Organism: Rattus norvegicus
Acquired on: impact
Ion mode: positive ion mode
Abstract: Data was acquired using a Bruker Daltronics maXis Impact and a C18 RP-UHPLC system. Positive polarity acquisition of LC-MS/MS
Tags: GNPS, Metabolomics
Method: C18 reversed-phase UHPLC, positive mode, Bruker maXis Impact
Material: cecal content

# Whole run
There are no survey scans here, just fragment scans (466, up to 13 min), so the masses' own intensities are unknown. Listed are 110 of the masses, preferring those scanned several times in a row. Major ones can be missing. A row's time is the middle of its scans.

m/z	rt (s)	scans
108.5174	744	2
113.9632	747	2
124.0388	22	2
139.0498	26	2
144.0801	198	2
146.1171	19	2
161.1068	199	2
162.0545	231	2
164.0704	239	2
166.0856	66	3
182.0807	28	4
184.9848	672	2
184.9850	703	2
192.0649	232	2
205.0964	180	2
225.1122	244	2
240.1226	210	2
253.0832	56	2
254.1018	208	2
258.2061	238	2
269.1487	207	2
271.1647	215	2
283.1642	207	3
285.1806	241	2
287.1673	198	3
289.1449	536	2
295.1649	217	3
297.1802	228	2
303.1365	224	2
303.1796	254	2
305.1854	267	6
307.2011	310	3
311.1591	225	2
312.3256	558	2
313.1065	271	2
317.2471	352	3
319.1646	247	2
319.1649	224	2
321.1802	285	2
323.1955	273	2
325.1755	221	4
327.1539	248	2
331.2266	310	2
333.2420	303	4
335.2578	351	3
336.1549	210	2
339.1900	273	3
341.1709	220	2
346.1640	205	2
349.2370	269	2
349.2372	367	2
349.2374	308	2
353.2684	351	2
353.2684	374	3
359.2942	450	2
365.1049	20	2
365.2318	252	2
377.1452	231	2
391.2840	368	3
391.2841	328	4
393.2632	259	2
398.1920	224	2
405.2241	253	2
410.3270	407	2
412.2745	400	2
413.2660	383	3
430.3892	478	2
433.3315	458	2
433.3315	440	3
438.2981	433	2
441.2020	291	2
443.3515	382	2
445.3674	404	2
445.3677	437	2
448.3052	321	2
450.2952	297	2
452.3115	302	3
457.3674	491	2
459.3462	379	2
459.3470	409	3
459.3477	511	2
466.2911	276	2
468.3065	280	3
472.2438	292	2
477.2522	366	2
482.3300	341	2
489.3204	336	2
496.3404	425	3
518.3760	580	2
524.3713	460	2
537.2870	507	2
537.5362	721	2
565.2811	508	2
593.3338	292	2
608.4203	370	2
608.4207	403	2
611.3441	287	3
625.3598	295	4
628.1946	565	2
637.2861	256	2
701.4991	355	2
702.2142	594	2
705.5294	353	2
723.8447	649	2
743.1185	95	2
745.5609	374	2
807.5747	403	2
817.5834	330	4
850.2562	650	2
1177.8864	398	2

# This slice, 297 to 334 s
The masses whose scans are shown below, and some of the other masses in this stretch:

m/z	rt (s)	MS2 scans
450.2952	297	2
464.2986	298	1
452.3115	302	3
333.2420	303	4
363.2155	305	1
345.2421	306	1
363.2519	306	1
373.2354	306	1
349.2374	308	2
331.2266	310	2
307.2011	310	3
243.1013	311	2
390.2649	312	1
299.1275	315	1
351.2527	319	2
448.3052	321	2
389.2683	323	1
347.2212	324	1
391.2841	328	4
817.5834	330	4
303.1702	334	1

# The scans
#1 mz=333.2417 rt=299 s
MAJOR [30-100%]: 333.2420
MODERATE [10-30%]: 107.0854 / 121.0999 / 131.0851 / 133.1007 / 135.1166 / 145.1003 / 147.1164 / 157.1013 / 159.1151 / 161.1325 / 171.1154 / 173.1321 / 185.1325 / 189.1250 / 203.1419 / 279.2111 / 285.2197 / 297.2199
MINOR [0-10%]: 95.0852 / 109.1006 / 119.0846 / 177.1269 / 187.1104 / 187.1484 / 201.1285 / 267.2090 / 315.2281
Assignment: Ion formula C21H33O3+; adduct and structure open. (p = 1.00).
Possible structures (probability):
  Alfaxalone, CC(=O)C1CCC2C3CCC4CC(O)CCC4(C)C3C(=O)CC12C as [M+H]+: 48%
  5beta-dihydrodeoxycorticosterone, CC12CCC(=O)CC1CCC1C2CCC2(C)C(C(=O)CO)CCC12 as [M+H]+: 21%
  Tetrahydrodeoxycortisol, CC12CCC(O)CC1CCC1C2CCC2(C)C1CCC2(O)C(=O)CO as [M+H-H2O]+: 6%
  CC12OCC34CCC5C(CCC6CC(O)CCC65C)C3(CCC14)O2 as [M+H]+: 4%
  something else: 21%
Peaks:
  333.2420 precursor
  297.2199 C21H29O+
  285.2197 C20H29O+
  279.2111 C21H27+
  267.2090 C20H27+
  203.1419 C14H19O+
  187.1484 C14H19+
  187.1104 C13H15O+
  185.1325 C14H17+
  177.1269 C12H17O+
  173.1321 C13H17+
  171.1154 C13H15+
  161.1325 C12H17+
  157.1013 C12H13+
  147.1164 C11H15+
  145.1003 C11H13+
  135.1166 C10H15+
  133.1007 C10H13+
  131.0851 C10H11+
  121.0999 C9H13+
  119.0846 C9H11+
  109.1006 C8H13+
  107.0854 C8H11+
  95.0852 C7H11+

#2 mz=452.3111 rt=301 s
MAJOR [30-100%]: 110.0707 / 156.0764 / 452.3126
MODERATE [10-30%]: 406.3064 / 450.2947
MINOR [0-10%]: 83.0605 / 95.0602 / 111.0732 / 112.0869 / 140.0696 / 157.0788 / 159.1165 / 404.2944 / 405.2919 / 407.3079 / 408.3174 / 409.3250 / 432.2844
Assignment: C24H42N3O5+; most likely C24H41N3O5 as [M+H]+. No structure assigned. (p = 0.91). Class: Carboxylic acids and derivatives.
Possible structures for C24H41N3O5 [M+H]+ (probability):
  O=C(O)CCCCCCCCCCCCCCCCC(=O)NC(Cc1cnc[nH]1)C(=O)O (in silico): 12%
  O=C(CCCCCCCC1OC1CCCCCCCCO)NC(Cc1cnc[nH]1)C(=O)O (in silico): 4%
  something else: 84%
Peaks:
  452.3126 precursor
  406.3064 C23H40N3O3+
  159.1165 C12H15+
  156.0764 C6H10N3O2+
  140.0696 C7H10NO2+
  112.0869 C5H10N3+
  110.0707 C5H8N3+
  95.0602 C5H7N2+
  83.0605 C4H7N2+

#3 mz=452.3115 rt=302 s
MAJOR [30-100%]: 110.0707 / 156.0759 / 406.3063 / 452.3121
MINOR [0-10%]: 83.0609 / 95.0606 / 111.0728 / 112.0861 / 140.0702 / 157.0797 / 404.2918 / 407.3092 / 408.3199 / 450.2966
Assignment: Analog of FA 18:2 amide of histidine; mass difference +34.0055, +H2O2. That gives C24H41N3O5 ([M+H]+). Probably two hydroxyls across a double bond; the site is not known. The formula is firmer than the structure.
Peaks:
  452.3121 precursor
  406.3063 C23H40N3O3+
  156.0759 C6H10N3O2+
  112.0861 C5H10N3+
  110.0707 C5H8N3+
  95.0606 C5H7N2+
  83.0609 C4H7N2+

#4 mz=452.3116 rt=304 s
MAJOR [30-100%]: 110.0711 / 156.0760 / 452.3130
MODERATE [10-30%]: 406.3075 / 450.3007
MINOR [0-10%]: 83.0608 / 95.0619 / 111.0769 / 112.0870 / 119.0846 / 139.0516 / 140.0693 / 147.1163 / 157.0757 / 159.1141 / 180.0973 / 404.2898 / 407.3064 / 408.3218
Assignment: C24H42N3O5+; most likely C24H41N3O5 as [M+H]+. No structure assigned. (p = 0.92). Class: Carboxylic acids and derivatives.
Possible structures for C24H41N3O5 [M+H]+ (probability):
  O=C(O)CCCCCCCCCCCCCCCCC(=O)NC(Cc1cnc[nH]1)C(=O)O (in silico): 12%
  O=C(CCCCCCCC1OC1CCCCCCCCO)NC(Cc1cnc[nH]1)C(=O)O (in silico): 4%
  something else: 84%
Peaks:
  452.3130 precursor
  408.3218 C23H42N3O3+
  404.2898 C23H38N3O3+
  180.0973 C5H14N3O4+
  157.0757 C10H9N2+
  156.0760 C6H10N3O2+
  147.1163 C11H15+
  140.0693 C7H10NO2+
  119.0846 C9H11+
  112.0870 C5H10N3+
  110.0711 C5H8N3+
  83.0608 C4H7N2+

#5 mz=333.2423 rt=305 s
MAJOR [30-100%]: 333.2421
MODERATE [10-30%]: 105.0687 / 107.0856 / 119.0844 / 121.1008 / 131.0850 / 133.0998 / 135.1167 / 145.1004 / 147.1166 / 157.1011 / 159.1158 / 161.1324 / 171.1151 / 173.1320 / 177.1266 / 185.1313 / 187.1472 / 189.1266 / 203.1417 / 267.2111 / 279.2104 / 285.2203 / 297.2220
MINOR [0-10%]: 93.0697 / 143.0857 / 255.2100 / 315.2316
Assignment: Tentative: Alfaxalone (C21H32O3, [M+H]+), CC(=O)C1CCC2C3CCC4CC(O)CCC4(C)C3C(=O)CC12C, or a close isomer.
Peaks:
  333.2421 precursor
  297.2220 C21H29O+
  255.2100 C19H27+
  189.1266 C13H17O+
  185.1313 C14H17+
  173.1320 C13H17+
  159.1158 C12H15+
  157.1011 C12H13+
  147.1166 C11H15+
  145.1004 C11H13+
  143.0857 C11H11+
  135.1167 C10H15+
  133.0998 C10H13+
  131.0850 C10H11+
  121.1008 C9H13+
  119.0844 C9H11+
  107.0856 C8H11+
  105.0687 C8H9+

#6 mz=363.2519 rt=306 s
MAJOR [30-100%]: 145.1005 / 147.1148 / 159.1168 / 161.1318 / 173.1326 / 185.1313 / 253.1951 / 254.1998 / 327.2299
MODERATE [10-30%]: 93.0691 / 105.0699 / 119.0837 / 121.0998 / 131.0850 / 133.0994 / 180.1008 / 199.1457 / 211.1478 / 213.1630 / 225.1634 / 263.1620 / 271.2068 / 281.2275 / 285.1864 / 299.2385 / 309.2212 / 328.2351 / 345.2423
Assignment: C22H35O4+; most likely C22H34O4 as [M+H]+. No structure assigned. (p = 0.82). Class: Steroids and steroid derivatives.
Possible structures (probability):
  Dinorhyocholic acid, CC(C(=O)O)C1CCC2C3C(O)C(O)C4CC(O)CCC4(C)C3CCC12C as [M+H-H2O]+: 12%
  CC1C(=O)OC2CC3C4CCC5CC(O)C(O)CC5(C)C4CCC3(C)C21 as [M+H]+: 9%
  CC(C(=O)O)C1CCC2C3CCC4CC(O)CCC4(C)C3C(=O)CC12C as [M+H]+: 8%
  Dinoravicholic acid, CC(C(=O)O)C1C(O)CC2C3C(O)CC4CC(O)CCC4(C)C3CCC21C as [M+H-H2O]+: 7%
  something else: 64%
Peaks:
  345.2423 C22H33O3+
  327.2299 C22H31O2+
  309.2212 C22H29O+
  263.1620 C16H23O3+
  253.1951 C19H25+
  213.1630 C16H21+
  185.1313 C14H17+
  173.1326 C13H17+
  161.1318 C12H17+
  159.1168 C12H15+
  145.1005 C11H13+
  131.0850 C10H11+
  121.0998 C9H13+
  105.0699 C8H9+
  93.0691 C7H9+

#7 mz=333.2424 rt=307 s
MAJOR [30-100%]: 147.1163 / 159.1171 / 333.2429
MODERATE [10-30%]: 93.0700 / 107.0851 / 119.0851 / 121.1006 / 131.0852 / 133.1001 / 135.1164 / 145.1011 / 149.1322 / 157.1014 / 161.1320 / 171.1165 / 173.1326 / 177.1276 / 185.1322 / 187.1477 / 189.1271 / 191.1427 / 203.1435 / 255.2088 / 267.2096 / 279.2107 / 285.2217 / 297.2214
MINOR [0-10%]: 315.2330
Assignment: Formula C21H32O3, ion [M+H]+. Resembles Alfaxalone (CC(=O)C1CCC2C3CCC4CC(O)CCC4(C)C3C(=O)CC12C) but not peak for peak; possibly an isomer. (Steroids and steroid derivatives).
Peaks:
  333.2429 precursor
  297.2214 C21H29O+
  255.2088 C19H27+
  189.1271 C13H17O+
  185.1322 C14H17+
  173.1326 C13H17+
  171.1165 C13H15+
  159.1171 C12H15+
  157.1014 C12H13+
  149.1322 C11H17+
  147.1163 C11H15+
  145.1011 C11H13+
  135.1164 C10H15+
  133.1001 C10H13+
  131.0852 C10H11+
  121.1006 C9H13+
  119.0851 C9H11+
  107.0851 C8H11+

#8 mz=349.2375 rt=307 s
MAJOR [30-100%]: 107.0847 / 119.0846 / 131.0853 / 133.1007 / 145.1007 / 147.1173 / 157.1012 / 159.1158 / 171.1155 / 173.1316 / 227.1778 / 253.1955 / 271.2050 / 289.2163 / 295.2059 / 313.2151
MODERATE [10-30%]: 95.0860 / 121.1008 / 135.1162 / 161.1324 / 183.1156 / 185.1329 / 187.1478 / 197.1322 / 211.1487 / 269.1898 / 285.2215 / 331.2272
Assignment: Tentatively CC(=O)C1(O)CCC2C3CCC4CC(O)CCC4(C)C3C(=O)CC21C (C21H32O4, [M+H]+). (p = 0.51).
Possible structures for C21H32O4 [M+H]+ (probability):
  CC(=O)C1(O)CCC2C3CCC4CC(O)CCC4(C)C3C(=O)CC21C: 51%
  CC(=O)C1(O)CCC2C3CC(=O)C4CC(O)CCC4(C)C3CCC21C: 15%
  CC12CCC(=O)CC1CCC1C2CCC2(C)C1CCC2(O)CC(=O)O: 9%
  something else: 25%
Peaks:
  331.2272 C21H31O3+
  313.2151 C21H29O2+
  295.2059 C21H27O+
  289.2163 C19H29O2+
  285.2215 C20H29O+
  271.2050 C19H27O+
  269.1898 C19H25O+
  253.1955 C19H25+
  227.1778 C17H23+
  187.1478 C14H19+
  183.1156 C14H15+
  173.1316 C13H17+
  171.1155 C13H15+
  161.1324 C12H17+
  159.1158 C12H15+
  157.1012 C12H13+
  145.1007 C11H13+
  135.1162 C10H15+
  133.1007 C10H13+
  131.0853 C10H11+
  121.1008 C9H13+
  119.0846 C9H11+
  107.0847 C8H11+
  95.0860 C7H11+

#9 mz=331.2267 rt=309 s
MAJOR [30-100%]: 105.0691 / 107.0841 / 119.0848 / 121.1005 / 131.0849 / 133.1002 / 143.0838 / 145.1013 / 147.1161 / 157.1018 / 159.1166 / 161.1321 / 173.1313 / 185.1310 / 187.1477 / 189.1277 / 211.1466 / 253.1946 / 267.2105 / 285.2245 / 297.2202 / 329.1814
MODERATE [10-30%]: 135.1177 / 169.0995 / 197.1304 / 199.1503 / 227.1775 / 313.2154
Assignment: Appears at about the same time as scan 8, and together they fit one molecule, C21H32O4, as [M+H]+ there and [M+H-H2O]+ here. That would make the ion C21H31O3+.
Possible structures for C21H30O3 [M+H]+ (probability):
  Dehydroepiandrosterone acetate, CC(=O)OC1CCC2(C)C(=CCC3C4CCC(=O)C4(C)CCC32)C1: 7%
  CC12CCC3C(CCC4CC5(CCC43C)CC(=O)O5)C1CCC2=O: 6%
  something else: 87%
Peaks:
  313.2154 C21H29O2+
  267.2105 C20H27+
  253.1946 C19H25+
  227.1775 C17H23+
  211.1466 C16H19+
  189.1277 C13H17O+
  187.1477 C14H19+
  185.1310 C14H17+
  173.1313 C13H17+
  161.1321 C12H17+
  159.1166 C12H15+
  147.1161 C11H15+
  145.1013 C11H13+
  133.1002 C10H13+
  131.0849 C10H11+
  121.1005 C9H13+
  119.0848 C9H11+
  105.0691 C8H9+

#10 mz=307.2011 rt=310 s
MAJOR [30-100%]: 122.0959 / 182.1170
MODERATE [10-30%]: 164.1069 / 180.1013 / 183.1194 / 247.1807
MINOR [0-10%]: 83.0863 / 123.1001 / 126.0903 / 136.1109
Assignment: Tentative composition C17H27N2O3+. (p = 0.51).
Peaks:
  247.1807 C15H23N2O+
  182.1170 C10H16NO2+
  180.1013 C10H14NO2+
  164.1069 C10H14NO+
  136.1109 C9H14N+
  126.0903 C7H12NO+
  122.0959 C8H12N+

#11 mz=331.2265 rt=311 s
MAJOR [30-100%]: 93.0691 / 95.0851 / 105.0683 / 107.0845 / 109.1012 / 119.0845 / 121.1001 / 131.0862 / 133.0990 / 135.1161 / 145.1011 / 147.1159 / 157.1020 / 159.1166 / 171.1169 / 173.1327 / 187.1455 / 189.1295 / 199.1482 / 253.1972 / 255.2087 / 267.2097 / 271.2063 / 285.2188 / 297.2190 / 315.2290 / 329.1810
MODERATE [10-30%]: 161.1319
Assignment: Comes out with scan 8, and together they fit one molecule, C21H32O4, as [M+H]+ there and [M+H-H2O]+ here. The ion is then C21H31O3+.
Peaks:
  271.2063 C19H27O+
  255.2087 C19H27+
  199.1482 C15H19+
  173.1327 C13H17+
  171.1169 C13H15+
  159.1166 C12H15+
  147.1159 C11H15+
  145.1011 C11H13+
  135.1161 C10H15+
  121.1001 C9H13+
  119.0845 C9H11+
  109.1012 C8H13+
  107.0845 C8H11+
  95.0851 C7H11+
  93.0691 C7H9+

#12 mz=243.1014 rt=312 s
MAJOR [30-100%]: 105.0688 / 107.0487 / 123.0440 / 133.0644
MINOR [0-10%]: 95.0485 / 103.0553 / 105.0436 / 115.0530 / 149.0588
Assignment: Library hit: Equol; C15H14O3; [M+H]+; Oc1ccc(C2COc3cc(O)ccc3C2)cc1. Class: Isoflavonoids.
Peaks:
  149.0588 C9H9O2+
  133.0644 C9H9O+
  123.0440 C7H7O2+
  107.0487 C7H7O+ hydroxybenzyl
  105.0688 C8H9+
  95.0485 C6H7O+

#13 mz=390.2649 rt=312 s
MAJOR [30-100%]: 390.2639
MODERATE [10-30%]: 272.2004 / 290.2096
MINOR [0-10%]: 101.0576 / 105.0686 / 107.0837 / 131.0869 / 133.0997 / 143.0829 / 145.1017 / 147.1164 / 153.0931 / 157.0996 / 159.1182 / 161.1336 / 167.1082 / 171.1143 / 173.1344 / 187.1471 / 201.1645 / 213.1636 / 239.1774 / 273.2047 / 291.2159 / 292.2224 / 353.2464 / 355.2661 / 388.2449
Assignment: Tentative composition C23H36NO4+.

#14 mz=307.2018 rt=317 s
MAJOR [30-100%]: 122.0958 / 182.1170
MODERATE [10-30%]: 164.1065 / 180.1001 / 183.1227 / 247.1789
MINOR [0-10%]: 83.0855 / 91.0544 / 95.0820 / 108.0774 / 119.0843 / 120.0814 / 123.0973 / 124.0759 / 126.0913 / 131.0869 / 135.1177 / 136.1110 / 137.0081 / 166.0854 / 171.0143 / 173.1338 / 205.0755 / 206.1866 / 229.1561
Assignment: Tentative composition C17H27N2O3+. (p = 0.51).
Peaks:
  247.1789 C15H23N2O+
  182.1170 C10H16NO2+
  166.0854 C9H12NO2+
  164.1065 C10H14NO+
  136.1110 C9H14N+
  126.0913 C7H12NO+
  124.0759 C7H10NO+
  122.0958 C8H12N+
  119.0843 C9H11+
  91.0544 C7H7+
  83.0855 C6H11+

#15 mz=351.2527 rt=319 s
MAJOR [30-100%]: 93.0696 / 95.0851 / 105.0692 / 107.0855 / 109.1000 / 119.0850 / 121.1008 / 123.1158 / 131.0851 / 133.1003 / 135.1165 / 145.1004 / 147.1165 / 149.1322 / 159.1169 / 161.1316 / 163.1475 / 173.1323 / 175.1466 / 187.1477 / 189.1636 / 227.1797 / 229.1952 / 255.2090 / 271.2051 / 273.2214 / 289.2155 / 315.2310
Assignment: C21H35O4+; most likely C21H34O4 as [M+H]+. No structure assigned. (p = 0.71).
Possible structures for C21H34O4 [M+H]+ (probability):
  Pregnanetriolone, CC(O)C1(O)CCC2C3CCC4CC(O)CCC4(C)C3C(=O)CC21C: 6%
  Tetrahydrocorticosterone, CC12CC(O)C3C(CCC4CC(O)CCC43C)C1CCC2C(=O)CO: 6%
  Tetrahydrodeoxycortisol, CC12CCC(O)CC1CCC1C2CCC2(C)C1CCC2(O)C(=O)CO: 5%
  CC12CCC(O)CC1CCC1C2CCC2(C)C1CCC2(O)CC(=O)O: 5%
  something else: 78%
Peaks:
  315.2310 C21H31O2+
  289.2155 C19H29O2+
  273.2214 C19H29O+
  271.2051 C19H27O+
  255.2090 C19H27+
  229.1952 C17H25+
  189.1636 C14H21+
  187.1477 C14H19+
  175.1466 C13H19+
  173.1323 C13H17+
  163.1475 C12H19+
  161.1316 C12H17+
  159.1169 C12H15+
  149.1322 C11H17+
  147.1165 C11H15+
  145.1004 C11H13+
  135.1165 C10H15+
  133.1003 C10H13+
  131.0851 C10H11+
  123.1158 C9H15+
  121.1008 C9H13+
  119.0850 C9H11+
  109.1000 C8H13+
  107.0855 C8H11+
  105.0692 C8H9+
  95.0851 C7H11+
  93.0696 C7H9+

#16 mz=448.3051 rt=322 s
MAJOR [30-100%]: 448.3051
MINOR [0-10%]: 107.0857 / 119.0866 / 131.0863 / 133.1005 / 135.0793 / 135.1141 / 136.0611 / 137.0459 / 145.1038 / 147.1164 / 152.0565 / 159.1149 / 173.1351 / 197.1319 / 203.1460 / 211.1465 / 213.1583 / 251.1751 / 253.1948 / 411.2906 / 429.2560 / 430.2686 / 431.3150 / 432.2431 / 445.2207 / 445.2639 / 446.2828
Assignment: Tentative composition C26H42NO5+.

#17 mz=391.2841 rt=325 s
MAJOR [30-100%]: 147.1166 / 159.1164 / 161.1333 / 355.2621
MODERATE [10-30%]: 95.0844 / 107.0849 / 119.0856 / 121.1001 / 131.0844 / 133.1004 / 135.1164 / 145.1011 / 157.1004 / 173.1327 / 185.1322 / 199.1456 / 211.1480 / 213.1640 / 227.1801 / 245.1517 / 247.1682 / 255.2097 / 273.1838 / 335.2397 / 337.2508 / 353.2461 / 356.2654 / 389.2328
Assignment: Ion formula C24H39O4+; adduct and structure open. (p = 1.00). Class: Steroids and steroid derivatives.
Peaks:
  355.2621 C24H35O2+
  337.2508 C24H33O+
  273.1838 C18H25O2+
  255.2097 C19H27+
  247.1682 C16H23O2+
  245.1517 C16H21O2+
  213.1640 C16H21+
  211.1480 C16H19+
  185.1322 C14H17+
  173.1327 C13H17+
  159.1164 C12H15+
  157.1004 C12H13+
  147.1166 C11H15+
  145.1011 C11H13+
  135.1164 C10H15+
  133.1004 C10H13+
  131.0844 C10H11+
  121.1001 C9H13+
  119.0856 C9H11+
  107.0849 C8H11+
  95.0844 C7H11+

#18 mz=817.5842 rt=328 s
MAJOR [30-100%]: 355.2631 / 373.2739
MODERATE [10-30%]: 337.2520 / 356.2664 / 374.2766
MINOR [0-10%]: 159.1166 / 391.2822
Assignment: Ion formula C48H81O10+; adduct and structure open. (p = 1.00). Class: Steroids and steroid derivatives.
Peaks:
  391.2822 C24H39O4+
  373.2739 C24H37O3+
  355.2631 C24H35O2+
  337.2520 C24H33O+
  159.1166 C12H15+

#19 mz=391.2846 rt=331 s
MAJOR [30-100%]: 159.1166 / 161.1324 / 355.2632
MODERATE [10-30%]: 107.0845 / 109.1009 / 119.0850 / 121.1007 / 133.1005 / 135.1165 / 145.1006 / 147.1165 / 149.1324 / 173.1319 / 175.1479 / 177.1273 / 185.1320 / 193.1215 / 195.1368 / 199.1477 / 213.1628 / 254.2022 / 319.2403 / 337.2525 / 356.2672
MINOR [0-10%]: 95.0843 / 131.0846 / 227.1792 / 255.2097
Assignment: C24H39O4+; most likely C24H38O4 as [M+H]+. No structure assigned. (p = 0.81). Class: Steroids and steroid derivatives.
Possible structures (probability):
  CC(CCC(=O)O)C1CCC2C3CC(=O)C4CC(O)CCC4(C)C3CCC12C as [M+H]+: 16%
  3beta,7beta-Dihydroxychol-5-en-24-oic Acid, CC(CCC(=O)O)C1CCC2C3C(O)C=C4CC(O)CCC4(C)C3CCC12C as [M+H]+: 6%
  Muricholic acid, CC(CCC(=O)O)C1CCC2C3C(O)C(O)C4CC(O)CCC4(C)C3CCC12C as [M+H-H2O]+: 4%
  12alpha-hydroxy-3-oxo-5beta-cholan-24-oate, CC(CCC(=O)O)C1CCC2C3CCC4CC(=O)CCC4(C)C3CC(O)C12C as [M+H]+: 4%
  something else: 70%
Peaks:
  355.2632 C24H35O2+
  337.2525 C24H33O+
  319.2403 C24H31+
  255.2097 C19H27+
  254.2022 C19H26+•
  227.1792 C17H23+
  213.1628 C16H21+
  199.1477 C15H19+
  195.1368 C12H19O2+
  193.1215 C12H17O2+
  185.1320 C14H17+
  177.1273 C12H17O+
  175.1479 C13H19+
  173.1319 C13H17+
  161.1324 C12H17+
  159.1166 C12H15+
  149.1324 C11H17+
  147.1165 C11H15+
  145.1006 C11H13+
  135.1165 C10H15+
  133.1005 C10H13+
  131.0846 C10H11+
  121.1007 C9H13+
  119.0850 C9H11+
  109.1009 C8H13+
  107.0845 C8H11+
  95.0843 C7H11+

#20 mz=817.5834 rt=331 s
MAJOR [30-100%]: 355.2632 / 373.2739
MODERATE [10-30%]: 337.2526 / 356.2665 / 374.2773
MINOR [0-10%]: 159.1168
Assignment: Ion formula C48H81O10+; adduct and structure open. (p = 1.00). Class: Steroids and steroid derivatives.
Peaks:
  373.2739 C24H37O3+
  355.2632 C24H35O2+
  337.2526 C24H33O+
  159.1168 C12H15+

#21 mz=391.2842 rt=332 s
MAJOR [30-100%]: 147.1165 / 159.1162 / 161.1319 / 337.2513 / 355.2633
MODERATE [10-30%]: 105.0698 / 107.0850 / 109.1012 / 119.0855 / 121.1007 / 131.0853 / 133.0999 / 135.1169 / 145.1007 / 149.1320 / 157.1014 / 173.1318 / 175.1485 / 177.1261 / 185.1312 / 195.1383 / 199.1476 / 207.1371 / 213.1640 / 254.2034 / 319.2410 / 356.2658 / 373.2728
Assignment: C24H39O4+; most likely C24H38O4 as [M+H]+. No structure assigned. (p = 0.81). Class: Steroids and steroid derivatives.
Possible structures (probability):
  CC(CCC(=O)O)C1CCC2C3CC(=O)C4CC(O)CCC4(C)C3CCC12C as [M+H]+: 16%
  3beta,7beta-Dihydroxychol-5-en-24-oic Acid, CC(CCC(=O)O)C1CCC2C3C(O)C=C4CC(O)CCC4(C)C3CCC12C as [M+H]+: 6%
  Muricholic acid, CC(CCC(=O)O)C1CCC2C3C(O)C(O)C4CC(O)CCC4(C)C3CCC12C as [M+H-H2O]+: 4%
  12alpha-hydroxy-3-oxo-5beta-cholan-24-oate, CC(CCC(=O)O)C1CCC2C3CCC4CC(=O)CCC4(C)C3CC(O)C12C as [M+H]+: 4%
  something else: 70%
Peaks:
  373.2728 C24H37O3+
  355.2633 C24H35O2+
  337.2513 C24H33O+
  319.2410 C24H31+
  254.2034 C19H26+•
  213.1640 C16H21+
  207.1371 C13H19O2+
  199.1476 C15H19+
  195.1383 C12H19O2+
  185.1312 C14H17+
  177.1261 C12H17O+
  175.1485 C13H19+
  173.1318 C13H17+
  161.1319 C12H17+
  159.1162 C12H15+
  157.1014 C12H13+
  149.1320 C11H17+
  147.1165 C11H15+
  145.1007 C11H13+
  135.1169 C10H15+
  133.0999 C10H13+
  131.0853 C10H11+
  121.1007 C9H13+
  119.0855 C9H11+
  109.1012 C8H13+
  107.0850 C8H11+
  105.0698 C8H9+

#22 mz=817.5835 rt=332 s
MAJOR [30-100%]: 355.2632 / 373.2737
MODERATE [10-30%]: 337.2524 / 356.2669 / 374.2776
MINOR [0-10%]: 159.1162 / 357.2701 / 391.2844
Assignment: Ion formula C48H81O10+; adduct and structure open. (p = 1.00). Class: Steroids and steroid derivatives.
Peaks:
  391.2844 C24H39O4+
  373.2737 C24H37O3+
  355.2632 C24H35O2+
  337.2524 C24H33O+
  159.1162 C12H15+

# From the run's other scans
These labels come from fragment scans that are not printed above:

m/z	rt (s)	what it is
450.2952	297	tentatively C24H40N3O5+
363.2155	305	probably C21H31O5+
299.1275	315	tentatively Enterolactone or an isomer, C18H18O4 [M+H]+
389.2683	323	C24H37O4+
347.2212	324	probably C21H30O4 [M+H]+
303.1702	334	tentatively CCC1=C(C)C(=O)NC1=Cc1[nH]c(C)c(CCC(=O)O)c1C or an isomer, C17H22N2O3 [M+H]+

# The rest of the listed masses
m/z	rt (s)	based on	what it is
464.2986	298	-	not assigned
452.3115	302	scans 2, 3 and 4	probably C24H41N3O5 [M+H]+
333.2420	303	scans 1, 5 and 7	tentatively Alfaxalone or an isomer, C21H32O3 [M+H]+
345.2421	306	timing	probably [M+H-H2O]+ of the molecule that gives 363.2519 (C22H34O4)
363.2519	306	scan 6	probably C22H34O4 [M+H]+
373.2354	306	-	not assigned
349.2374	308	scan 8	tentatively CC(=O)C1(O)CCC2C3CCC4CC(O)CCC4(C)C3C(=O)CC21C, C21H32O4 [M+H]+
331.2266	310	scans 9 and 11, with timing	probably [M+H-H2O]+ of the molecule that gives 349.2374 (C21H32O4)
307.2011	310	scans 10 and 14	tentatively C17H27N2O3+
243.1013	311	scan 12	putatively Equol, C15H14O3 [M+H]+
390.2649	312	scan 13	tentatively C23H36NO4+
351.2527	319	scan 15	probably C21H34O4 [M+H]+
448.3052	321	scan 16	tentatively C26H42NO5+
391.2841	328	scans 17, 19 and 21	probably C24H38O4 [M+H]+
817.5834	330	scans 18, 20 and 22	C48H81O10+

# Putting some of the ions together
- At 306 s, 2 masses probably come from one molecule, C22H34O4: 363.2519 [M+H]+ and 345.2421 [M+H-H2O]+.
- At 308 s, 2 masses probably come from one molecule, tentatively CC(=O)C1(O)CCC2C3CCC4CC(O)CCC4(C)C3C(=O)CC21C (C21H32O4): 349.2374 [M+H]+ and 331.2266 [M+H-H2O]+.